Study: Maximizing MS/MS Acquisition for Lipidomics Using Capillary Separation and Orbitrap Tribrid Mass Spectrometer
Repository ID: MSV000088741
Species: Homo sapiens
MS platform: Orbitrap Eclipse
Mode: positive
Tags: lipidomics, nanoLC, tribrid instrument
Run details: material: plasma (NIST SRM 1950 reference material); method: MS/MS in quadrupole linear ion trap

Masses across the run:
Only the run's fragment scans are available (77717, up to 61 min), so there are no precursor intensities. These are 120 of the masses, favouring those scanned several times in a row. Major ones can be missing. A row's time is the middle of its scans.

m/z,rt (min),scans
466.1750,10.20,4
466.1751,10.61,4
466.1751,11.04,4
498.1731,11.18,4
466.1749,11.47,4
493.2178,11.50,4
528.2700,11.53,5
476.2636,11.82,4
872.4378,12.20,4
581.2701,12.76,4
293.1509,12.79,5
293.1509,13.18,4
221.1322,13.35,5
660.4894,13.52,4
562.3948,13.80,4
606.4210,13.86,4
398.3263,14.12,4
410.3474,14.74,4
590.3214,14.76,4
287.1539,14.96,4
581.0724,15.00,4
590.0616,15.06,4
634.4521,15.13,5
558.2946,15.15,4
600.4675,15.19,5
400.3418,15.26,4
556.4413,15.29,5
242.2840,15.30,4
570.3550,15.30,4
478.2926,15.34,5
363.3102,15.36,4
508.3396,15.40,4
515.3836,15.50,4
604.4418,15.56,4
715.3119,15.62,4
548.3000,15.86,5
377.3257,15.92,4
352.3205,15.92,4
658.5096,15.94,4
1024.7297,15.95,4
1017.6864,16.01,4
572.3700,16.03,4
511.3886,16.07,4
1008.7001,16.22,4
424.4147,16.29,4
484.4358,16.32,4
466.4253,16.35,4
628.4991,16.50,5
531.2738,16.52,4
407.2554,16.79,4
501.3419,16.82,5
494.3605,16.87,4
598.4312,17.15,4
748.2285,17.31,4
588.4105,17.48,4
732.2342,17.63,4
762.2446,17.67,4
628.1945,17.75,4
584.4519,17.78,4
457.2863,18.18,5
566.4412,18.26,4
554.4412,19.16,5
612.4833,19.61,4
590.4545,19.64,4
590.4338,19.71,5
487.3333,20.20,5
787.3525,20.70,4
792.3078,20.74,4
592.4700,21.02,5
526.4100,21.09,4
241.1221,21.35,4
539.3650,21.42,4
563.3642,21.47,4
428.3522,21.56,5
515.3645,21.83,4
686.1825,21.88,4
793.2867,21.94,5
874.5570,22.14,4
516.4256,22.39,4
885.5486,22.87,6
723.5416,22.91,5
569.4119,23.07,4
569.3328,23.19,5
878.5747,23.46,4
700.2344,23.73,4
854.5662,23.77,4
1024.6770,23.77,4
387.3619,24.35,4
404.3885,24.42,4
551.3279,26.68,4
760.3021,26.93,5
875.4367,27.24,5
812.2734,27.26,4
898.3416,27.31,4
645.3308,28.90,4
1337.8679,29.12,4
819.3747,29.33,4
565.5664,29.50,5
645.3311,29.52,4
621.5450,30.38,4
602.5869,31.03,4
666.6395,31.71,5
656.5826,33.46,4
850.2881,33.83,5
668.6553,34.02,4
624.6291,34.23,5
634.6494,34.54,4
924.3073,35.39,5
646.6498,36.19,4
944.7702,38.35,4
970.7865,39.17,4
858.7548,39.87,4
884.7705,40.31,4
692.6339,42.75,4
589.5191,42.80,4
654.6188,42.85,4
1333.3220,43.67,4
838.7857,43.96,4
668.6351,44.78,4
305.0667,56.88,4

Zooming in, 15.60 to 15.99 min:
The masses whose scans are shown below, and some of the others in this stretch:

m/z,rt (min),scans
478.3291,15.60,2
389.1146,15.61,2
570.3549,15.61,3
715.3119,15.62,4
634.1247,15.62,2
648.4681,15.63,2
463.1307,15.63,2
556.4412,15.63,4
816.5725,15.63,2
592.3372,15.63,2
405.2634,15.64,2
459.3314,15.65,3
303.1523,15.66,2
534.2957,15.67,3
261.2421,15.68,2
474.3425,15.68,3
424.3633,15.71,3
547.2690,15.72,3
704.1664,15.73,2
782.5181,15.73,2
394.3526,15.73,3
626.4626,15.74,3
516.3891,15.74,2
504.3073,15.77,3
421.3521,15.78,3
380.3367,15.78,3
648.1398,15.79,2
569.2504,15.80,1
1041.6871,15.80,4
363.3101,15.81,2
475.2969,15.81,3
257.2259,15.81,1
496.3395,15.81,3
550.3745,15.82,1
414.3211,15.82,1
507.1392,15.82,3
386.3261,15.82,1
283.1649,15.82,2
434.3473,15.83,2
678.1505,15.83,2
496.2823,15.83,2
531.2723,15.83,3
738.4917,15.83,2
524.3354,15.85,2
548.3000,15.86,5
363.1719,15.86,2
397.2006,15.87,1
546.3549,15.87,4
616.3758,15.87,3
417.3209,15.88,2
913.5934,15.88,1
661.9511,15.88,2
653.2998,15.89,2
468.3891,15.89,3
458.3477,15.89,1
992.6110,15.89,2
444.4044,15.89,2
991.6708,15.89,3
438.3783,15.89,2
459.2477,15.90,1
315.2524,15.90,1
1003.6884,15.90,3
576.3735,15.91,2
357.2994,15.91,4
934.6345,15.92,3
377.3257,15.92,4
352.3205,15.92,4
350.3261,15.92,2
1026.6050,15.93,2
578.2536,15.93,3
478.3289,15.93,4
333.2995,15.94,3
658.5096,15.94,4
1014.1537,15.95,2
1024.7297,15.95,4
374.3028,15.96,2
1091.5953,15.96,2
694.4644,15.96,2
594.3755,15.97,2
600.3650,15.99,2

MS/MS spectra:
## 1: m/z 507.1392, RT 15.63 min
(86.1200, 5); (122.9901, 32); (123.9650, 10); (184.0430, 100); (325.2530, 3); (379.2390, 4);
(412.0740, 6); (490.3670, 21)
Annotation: Ranked ion formulas (unconfirmed): C28H28O5PS+ 0.20. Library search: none.

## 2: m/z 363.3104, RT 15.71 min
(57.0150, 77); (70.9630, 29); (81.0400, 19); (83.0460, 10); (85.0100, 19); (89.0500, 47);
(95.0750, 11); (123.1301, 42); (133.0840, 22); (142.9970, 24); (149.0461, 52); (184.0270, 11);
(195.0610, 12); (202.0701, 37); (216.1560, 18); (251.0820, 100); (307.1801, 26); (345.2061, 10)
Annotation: The ion is C20H43O5+. This scan alone may not settle the call. Much of the strong signal is not assigned to this ion.

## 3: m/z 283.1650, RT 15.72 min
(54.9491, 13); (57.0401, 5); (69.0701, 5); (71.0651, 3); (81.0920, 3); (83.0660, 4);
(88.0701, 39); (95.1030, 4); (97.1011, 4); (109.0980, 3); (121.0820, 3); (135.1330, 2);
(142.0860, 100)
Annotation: Ion formula probably C14H23N2O4+.
Peaks:
142.0860 C7H12NO2+ (C7H11NO2 lost)
69.0701 C5H9+

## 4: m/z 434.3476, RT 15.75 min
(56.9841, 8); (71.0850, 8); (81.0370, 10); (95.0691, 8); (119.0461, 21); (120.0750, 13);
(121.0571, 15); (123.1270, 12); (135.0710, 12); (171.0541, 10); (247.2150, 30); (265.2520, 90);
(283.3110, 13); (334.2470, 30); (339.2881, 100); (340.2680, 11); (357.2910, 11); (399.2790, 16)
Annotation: The ion is C23H48NO6+. This scan alone may not settle the call.

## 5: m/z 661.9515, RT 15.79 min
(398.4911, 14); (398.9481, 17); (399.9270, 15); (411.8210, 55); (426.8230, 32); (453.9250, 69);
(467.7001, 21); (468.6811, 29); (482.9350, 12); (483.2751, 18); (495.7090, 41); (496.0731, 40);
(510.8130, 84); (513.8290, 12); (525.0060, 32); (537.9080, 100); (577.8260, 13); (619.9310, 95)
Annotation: Reads as inorganic or metal-containing ion.

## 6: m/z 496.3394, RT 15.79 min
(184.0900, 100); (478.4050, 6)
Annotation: Ion formula probably C24H51NO7P+. This scan alone may not settle the call.

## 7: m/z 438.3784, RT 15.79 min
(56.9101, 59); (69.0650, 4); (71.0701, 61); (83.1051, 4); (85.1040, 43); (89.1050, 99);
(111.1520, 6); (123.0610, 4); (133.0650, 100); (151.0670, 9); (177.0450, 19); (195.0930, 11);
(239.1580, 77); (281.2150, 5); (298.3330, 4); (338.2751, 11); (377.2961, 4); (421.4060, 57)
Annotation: The ion is C23H52NO6+. This scan alone may not settle the call. Much of the strong signal is not assigned to this ion.

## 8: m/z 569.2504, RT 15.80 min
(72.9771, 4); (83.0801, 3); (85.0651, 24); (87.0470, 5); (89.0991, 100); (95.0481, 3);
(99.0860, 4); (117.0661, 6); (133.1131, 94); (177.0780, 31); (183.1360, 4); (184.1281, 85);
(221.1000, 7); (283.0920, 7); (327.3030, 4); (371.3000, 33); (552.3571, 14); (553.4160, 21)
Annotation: No formula scored well. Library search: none.

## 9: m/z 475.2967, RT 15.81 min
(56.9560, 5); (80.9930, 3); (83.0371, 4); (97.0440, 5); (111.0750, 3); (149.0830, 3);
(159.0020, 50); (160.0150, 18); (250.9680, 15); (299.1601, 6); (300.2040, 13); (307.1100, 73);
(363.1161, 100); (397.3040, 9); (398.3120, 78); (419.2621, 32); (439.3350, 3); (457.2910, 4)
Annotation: The ion is C28H44O4P+. This scan alone may not settle the call.

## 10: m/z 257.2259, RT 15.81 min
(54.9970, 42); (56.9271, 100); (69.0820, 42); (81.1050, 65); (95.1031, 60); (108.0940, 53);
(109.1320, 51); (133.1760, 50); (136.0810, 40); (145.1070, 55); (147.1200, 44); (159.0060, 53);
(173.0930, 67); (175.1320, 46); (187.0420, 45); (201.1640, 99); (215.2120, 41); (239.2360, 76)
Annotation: No formula scored well. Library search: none.

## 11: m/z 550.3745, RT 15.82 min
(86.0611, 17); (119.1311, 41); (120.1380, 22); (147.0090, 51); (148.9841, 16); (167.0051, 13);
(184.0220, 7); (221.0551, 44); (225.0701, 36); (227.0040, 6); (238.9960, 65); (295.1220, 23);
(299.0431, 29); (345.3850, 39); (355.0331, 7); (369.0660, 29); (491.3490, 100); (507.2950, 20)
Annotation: Reads as siloxane background ion. This scan alone may not settle the call.

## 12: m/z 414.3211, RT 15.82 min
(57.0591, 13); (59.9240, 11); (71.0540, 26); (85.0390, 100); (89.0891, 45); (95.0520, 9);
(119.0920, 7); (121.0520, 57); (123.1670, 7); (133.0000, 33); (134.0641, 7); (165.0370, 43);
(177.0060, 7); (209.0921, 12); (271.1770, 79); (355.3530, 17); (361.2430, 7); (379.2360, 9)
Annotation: The ion is C23H44NO5+. This scan alone may not settle the call.

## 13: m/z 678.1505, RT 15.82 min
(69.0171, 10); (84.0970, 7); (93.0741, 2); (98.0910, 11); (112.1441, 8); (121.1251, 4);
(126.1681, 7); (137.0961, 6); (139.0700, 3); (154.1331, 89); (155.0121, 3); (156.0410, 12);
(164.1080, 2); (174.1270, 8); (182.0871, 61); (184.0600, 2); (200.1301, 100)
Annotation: No formula scored well. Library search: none.

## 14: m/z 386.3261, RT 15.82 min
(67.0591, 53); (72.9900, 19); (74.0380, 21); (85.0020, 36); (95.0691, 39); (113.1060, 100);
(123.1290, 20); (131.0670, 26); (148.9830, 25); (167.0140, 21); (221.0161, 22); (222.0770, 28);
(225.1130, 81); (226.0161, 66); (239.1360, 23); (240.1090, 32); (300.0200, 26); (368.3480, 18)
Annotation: Ion formula probably C22H44NO4+. Much of the strong signal is not assigned to this ion.

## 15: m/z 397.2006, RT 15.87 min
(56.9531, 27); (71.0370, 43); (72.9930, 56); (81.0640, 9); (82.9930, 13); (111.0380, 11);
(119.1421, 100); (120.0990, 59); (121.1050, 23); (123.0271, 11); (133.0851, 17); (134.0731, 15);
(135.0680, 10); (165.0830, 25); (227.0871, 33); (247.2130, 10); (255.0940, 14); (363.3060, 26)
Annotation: No formula scored well. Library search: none.

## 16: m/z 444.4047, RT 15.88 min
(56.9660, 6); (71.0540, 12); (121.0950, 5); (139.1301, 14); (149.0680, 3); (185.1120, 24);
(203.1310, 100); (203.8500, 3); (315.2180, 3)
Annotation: Ion formula probably C26H54NO4+.

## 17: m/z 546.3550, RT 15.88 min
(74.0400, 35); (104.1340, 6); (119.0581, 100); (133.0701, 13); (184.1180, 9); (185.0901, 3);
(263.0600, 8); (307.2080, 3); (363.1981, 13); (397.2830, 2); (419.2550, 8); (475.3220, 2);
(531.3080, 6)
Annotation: Tentatively the lipid LPC 20:3 (C28H52NO7P, [M+H]+). This scan alone may not settle the call.
Peaks:
419.2550 C21H40O6P+ (C7H13NO lost)

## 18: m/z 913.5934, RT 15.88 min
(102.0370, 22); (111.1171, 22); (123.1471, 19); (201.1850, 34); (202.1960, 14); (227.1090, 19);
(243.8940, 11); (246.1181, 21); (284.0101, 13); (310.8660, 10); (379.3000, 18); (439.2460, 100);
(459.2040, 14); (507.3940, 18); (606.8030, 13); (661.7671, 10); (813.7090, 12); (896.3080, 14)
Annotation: No formula scored well. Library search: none.

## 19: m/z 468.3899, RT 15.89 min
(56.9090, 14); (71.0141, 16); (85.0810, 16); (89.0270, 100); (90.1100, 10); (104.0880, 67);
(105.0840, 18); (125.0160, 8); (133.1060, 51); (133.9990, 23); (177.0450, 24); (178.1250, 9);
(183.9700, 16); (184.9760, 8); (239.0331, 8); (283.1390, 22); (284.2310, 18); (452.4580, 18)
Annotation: Ion formula probably C24H54NO7+. This scan alone may not settle the call. Much of the strong signal is not assigned to this ion.

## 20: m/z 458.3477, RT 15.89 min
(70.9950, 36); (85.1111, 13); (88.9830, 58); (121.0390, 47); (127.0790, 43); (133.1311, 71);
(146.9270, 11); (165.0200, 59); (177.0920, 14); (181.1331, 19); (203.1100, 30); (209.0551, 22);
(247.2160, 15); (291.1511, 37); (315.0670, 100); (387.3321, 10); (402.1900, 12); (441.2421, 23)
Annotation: No formula scored well. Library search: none.

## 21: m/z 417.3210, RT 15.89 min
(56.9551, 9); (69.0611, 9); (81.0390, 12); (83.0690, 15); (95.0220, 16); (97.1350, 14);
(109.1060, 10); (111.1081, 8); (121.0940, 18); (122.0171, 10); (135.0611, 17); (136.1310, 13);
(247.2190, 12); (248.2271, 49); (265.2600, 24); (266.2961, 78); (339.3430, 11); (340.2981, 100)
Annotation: The ion is C23H45O6+. This scan alone may not settle the call.

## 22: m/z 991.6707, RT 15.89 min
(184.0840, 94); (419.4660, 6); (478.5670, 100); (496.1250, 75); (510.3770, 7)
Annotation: The ion is C48H101N2O14P2+. This scan alone may not settle the call.

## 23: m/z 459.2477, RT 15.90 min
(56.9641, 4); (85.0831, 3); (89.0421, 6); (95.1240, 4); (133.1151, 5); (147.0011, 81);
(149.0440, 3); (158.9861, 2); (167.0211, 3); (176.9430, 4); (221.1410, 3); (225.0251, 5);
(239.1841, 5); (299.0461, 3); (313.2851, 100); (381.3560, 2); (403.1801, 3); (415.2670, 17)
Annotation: Reads as siloxane background ion. This scan alone may not settle the call.

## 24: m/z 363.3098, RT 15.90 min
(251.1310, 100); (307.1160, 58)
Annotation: Ion formula probably C20H43O5+. This scan alone may not settle the call. Much of the strong signal is not assigned to this ion.

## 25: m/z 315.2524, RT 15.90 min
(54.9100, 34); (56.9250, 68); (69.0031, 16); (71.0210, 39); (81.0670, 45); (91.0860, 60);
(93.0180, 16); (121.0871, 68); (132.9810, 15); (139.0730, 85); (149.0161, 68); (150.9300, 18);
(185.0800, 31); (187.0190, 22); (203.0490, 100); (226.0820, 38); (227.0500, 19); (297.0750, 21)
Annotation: Ion formula probably C18H35O4+. This scan alone may not settle the call. Much of the strong signal is not assigned to this ion.

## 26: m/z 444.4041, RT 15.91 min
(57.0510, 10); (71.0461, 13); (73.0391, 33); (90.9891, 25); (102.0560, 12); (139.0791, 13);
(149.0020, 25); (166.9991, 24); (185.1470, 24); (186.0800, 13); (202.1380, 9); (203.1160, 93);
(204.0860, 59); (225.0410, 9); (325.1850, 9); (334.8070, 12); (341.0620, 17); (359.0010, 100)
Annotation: Ion formula probably C26H54NO4+. Much of the strong signal is not assigned to this ion.

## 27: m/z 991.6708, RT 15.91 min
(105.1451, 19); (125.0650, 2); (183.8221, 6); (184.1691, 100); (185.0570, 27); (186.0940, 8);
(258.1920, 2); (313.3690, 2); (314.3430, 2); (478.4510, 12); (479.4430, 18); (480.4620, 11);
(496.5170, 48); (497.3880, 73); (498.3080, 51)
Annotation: The ion is C48H101N2O14P2+. This scan alone may not settle the call.
Peaks:
498.3080 C23H50NO6P2+
479.4430 C31H59O3+
185.0570 C5H14O5P+
184.1691 C11H22NO+

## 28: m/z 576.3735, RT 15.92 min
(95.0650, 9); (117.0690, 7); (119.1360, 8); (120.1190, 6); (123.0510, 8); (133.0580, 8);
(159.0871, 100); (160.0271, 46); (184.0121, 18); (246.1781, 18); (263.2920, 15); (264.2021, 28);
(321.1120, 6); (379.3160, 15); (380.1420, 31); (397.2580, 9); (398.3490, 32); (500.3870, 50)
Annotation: The ion is C29H54NO10+. This scan alone may not settle the call. Much of the strong signal is not assigned to this ion.

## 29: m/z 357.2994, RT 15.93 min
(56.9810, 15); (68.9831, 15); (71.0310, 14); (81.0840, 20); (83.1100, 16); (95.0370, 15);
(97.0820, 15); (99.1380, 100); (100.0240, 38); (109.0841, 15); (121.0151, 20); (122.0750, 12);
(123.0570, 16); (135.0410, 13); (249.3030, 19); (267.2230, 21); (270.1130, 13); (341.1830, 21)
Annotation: The ion is C21H41O4+. This scan alone may not settle the call. Much of the strong signal is not assigned to this ion.

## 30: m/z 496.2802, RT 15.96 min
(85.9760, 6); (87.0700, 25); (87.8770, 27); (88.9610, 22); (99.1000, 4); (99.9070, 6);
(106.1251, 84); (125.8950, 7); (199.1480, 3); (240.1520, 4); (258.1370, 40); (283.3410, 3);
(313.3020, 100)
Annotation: The ion is C24H44NNaO6P+. This scan alone may not settle the call. Much of the strong signal is not assigned to this ion.

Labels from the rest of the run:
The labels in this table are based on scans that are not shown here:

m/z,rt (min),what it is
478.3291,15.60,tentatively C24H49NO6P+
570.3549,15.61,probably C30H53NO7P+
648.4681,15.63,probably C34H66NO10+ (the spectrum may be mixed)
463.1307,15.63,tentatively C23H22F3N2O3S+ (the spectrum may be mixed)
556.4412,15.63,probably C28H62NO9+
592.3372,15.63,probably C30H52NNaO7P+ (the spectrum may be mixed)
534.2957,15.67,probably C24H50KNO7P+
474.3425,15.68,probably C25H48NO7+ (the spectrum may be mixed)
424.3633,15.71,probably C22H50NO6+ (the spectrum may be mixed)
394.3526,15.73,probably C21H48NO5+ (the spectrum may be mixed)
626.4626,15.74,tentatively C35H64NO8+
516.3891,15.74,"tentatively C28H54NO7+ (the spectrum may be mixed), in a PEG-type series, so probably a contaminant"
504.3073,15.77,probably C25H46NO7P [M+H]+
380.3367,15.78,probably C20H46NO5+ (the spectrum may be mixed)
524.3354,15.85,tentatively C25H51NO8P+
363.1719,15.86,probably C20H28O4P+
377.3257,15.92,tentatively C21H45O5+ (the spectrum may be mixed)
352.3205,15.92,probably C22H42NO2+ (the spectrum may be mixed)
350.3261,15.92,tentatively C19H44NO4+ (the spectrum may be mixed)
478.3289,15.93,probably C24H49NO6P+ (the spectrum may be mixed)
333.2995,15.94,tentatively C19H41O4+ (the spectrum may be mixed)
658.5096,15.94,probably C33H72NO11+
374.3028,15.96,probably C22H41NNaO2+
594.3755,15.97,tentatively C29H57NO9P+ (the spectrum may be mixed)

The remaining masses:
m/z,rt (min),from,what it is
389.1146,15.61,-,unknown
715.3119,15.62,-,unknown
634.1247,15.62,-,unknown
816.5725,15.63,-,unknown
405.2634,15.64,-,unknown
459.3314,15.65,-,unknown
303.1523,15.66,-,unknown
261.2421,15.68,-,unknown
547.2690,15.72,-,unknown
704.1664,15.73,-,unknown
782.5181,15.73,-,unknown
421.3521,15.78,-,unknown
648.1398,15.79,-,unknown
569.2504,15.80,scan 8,unknown
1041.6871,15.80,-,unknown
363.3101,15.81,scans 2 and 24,probably C20H43O5+ (the spectrum may be mixed)
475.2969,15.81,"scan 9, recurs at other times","probably C28H44O4P+ (perhaps background, or a peak's tail)"
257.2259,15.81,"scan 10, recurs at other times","unknown (perhaps background, or a peak's tail)"
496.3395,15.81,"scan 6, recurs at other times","tentatively C24H51NO7P+ (perhaps background, or a peak's tail)"
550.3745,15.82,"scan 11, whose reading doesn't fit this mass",unknown
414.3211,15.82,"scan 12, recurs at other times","probably C23H44NO5+ (perhaps background, or a peak's tail)"
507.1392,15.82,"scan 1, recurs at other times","unknown (perhaps background, or a peak's tail)"
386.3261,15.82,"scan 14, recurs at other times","tentatively C22H44NO4+ (the spectrum may be mixed) (perhaps background, or a peak's tail)"
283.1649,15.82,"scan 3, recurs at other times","tentatively C14H23N2O4+ (perhaps background, or a peak's tail)"
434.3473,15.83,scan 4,probably C23H48NO6+
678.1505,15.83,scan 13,unknown
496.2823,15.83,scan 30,probably C24H44NNaO6P+ (the spectrum may be mixed)
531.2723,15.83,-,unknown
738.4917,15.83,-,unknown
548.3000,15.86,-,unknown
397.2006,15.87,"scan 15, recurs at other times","unknown (perhaps background, or a peak's tail)"
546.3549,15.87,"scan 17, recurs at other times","tentatively LPC 20:3, C28H52NO7P [M+H]+ (perhaps background, or a peak's tail)"
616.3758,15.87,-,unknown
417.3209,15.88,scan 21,probably C23H45O6+
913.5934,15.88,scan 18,unknown
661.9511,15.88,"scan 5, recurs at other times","probably an inorganic or metal-containing ion (perhaps background, or a peak's tail)"
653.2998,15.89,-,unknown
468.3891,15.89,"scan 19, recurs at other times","tentatively C24H54NO7+ (the spectrum may be mixed) (perhaps background, or a peak's tail)"
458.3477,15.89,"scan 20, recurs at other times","unknown (perhaps background, or a peak's tail)"
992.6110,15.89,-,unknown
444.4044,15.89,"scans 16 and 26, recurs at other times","tentatively C26H54NO4+ (perhaps background, or a peak's tail)"
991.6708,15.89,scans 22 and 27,probably C48H101N2O14P2+
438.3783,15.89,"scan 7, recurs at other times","probably C23H52NO6+ (the spectrum may be mixed) (perhaps background, or a peak's tail)"
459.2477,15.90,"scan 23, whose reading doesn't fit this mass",unknown
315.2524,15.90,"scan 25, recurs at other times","tentatively C18H35O4+ (the spectrum may be mixed) (perhaps background, or a peak's tail)"
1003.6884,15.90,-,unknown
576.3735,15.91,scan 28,probably C29H54NO10+ (the spectrum may be mixed)
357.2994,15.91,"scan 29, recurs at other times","probably C21H41O4+ (the spectrum may be mixed) (perhaps background, or a peak's tail)"
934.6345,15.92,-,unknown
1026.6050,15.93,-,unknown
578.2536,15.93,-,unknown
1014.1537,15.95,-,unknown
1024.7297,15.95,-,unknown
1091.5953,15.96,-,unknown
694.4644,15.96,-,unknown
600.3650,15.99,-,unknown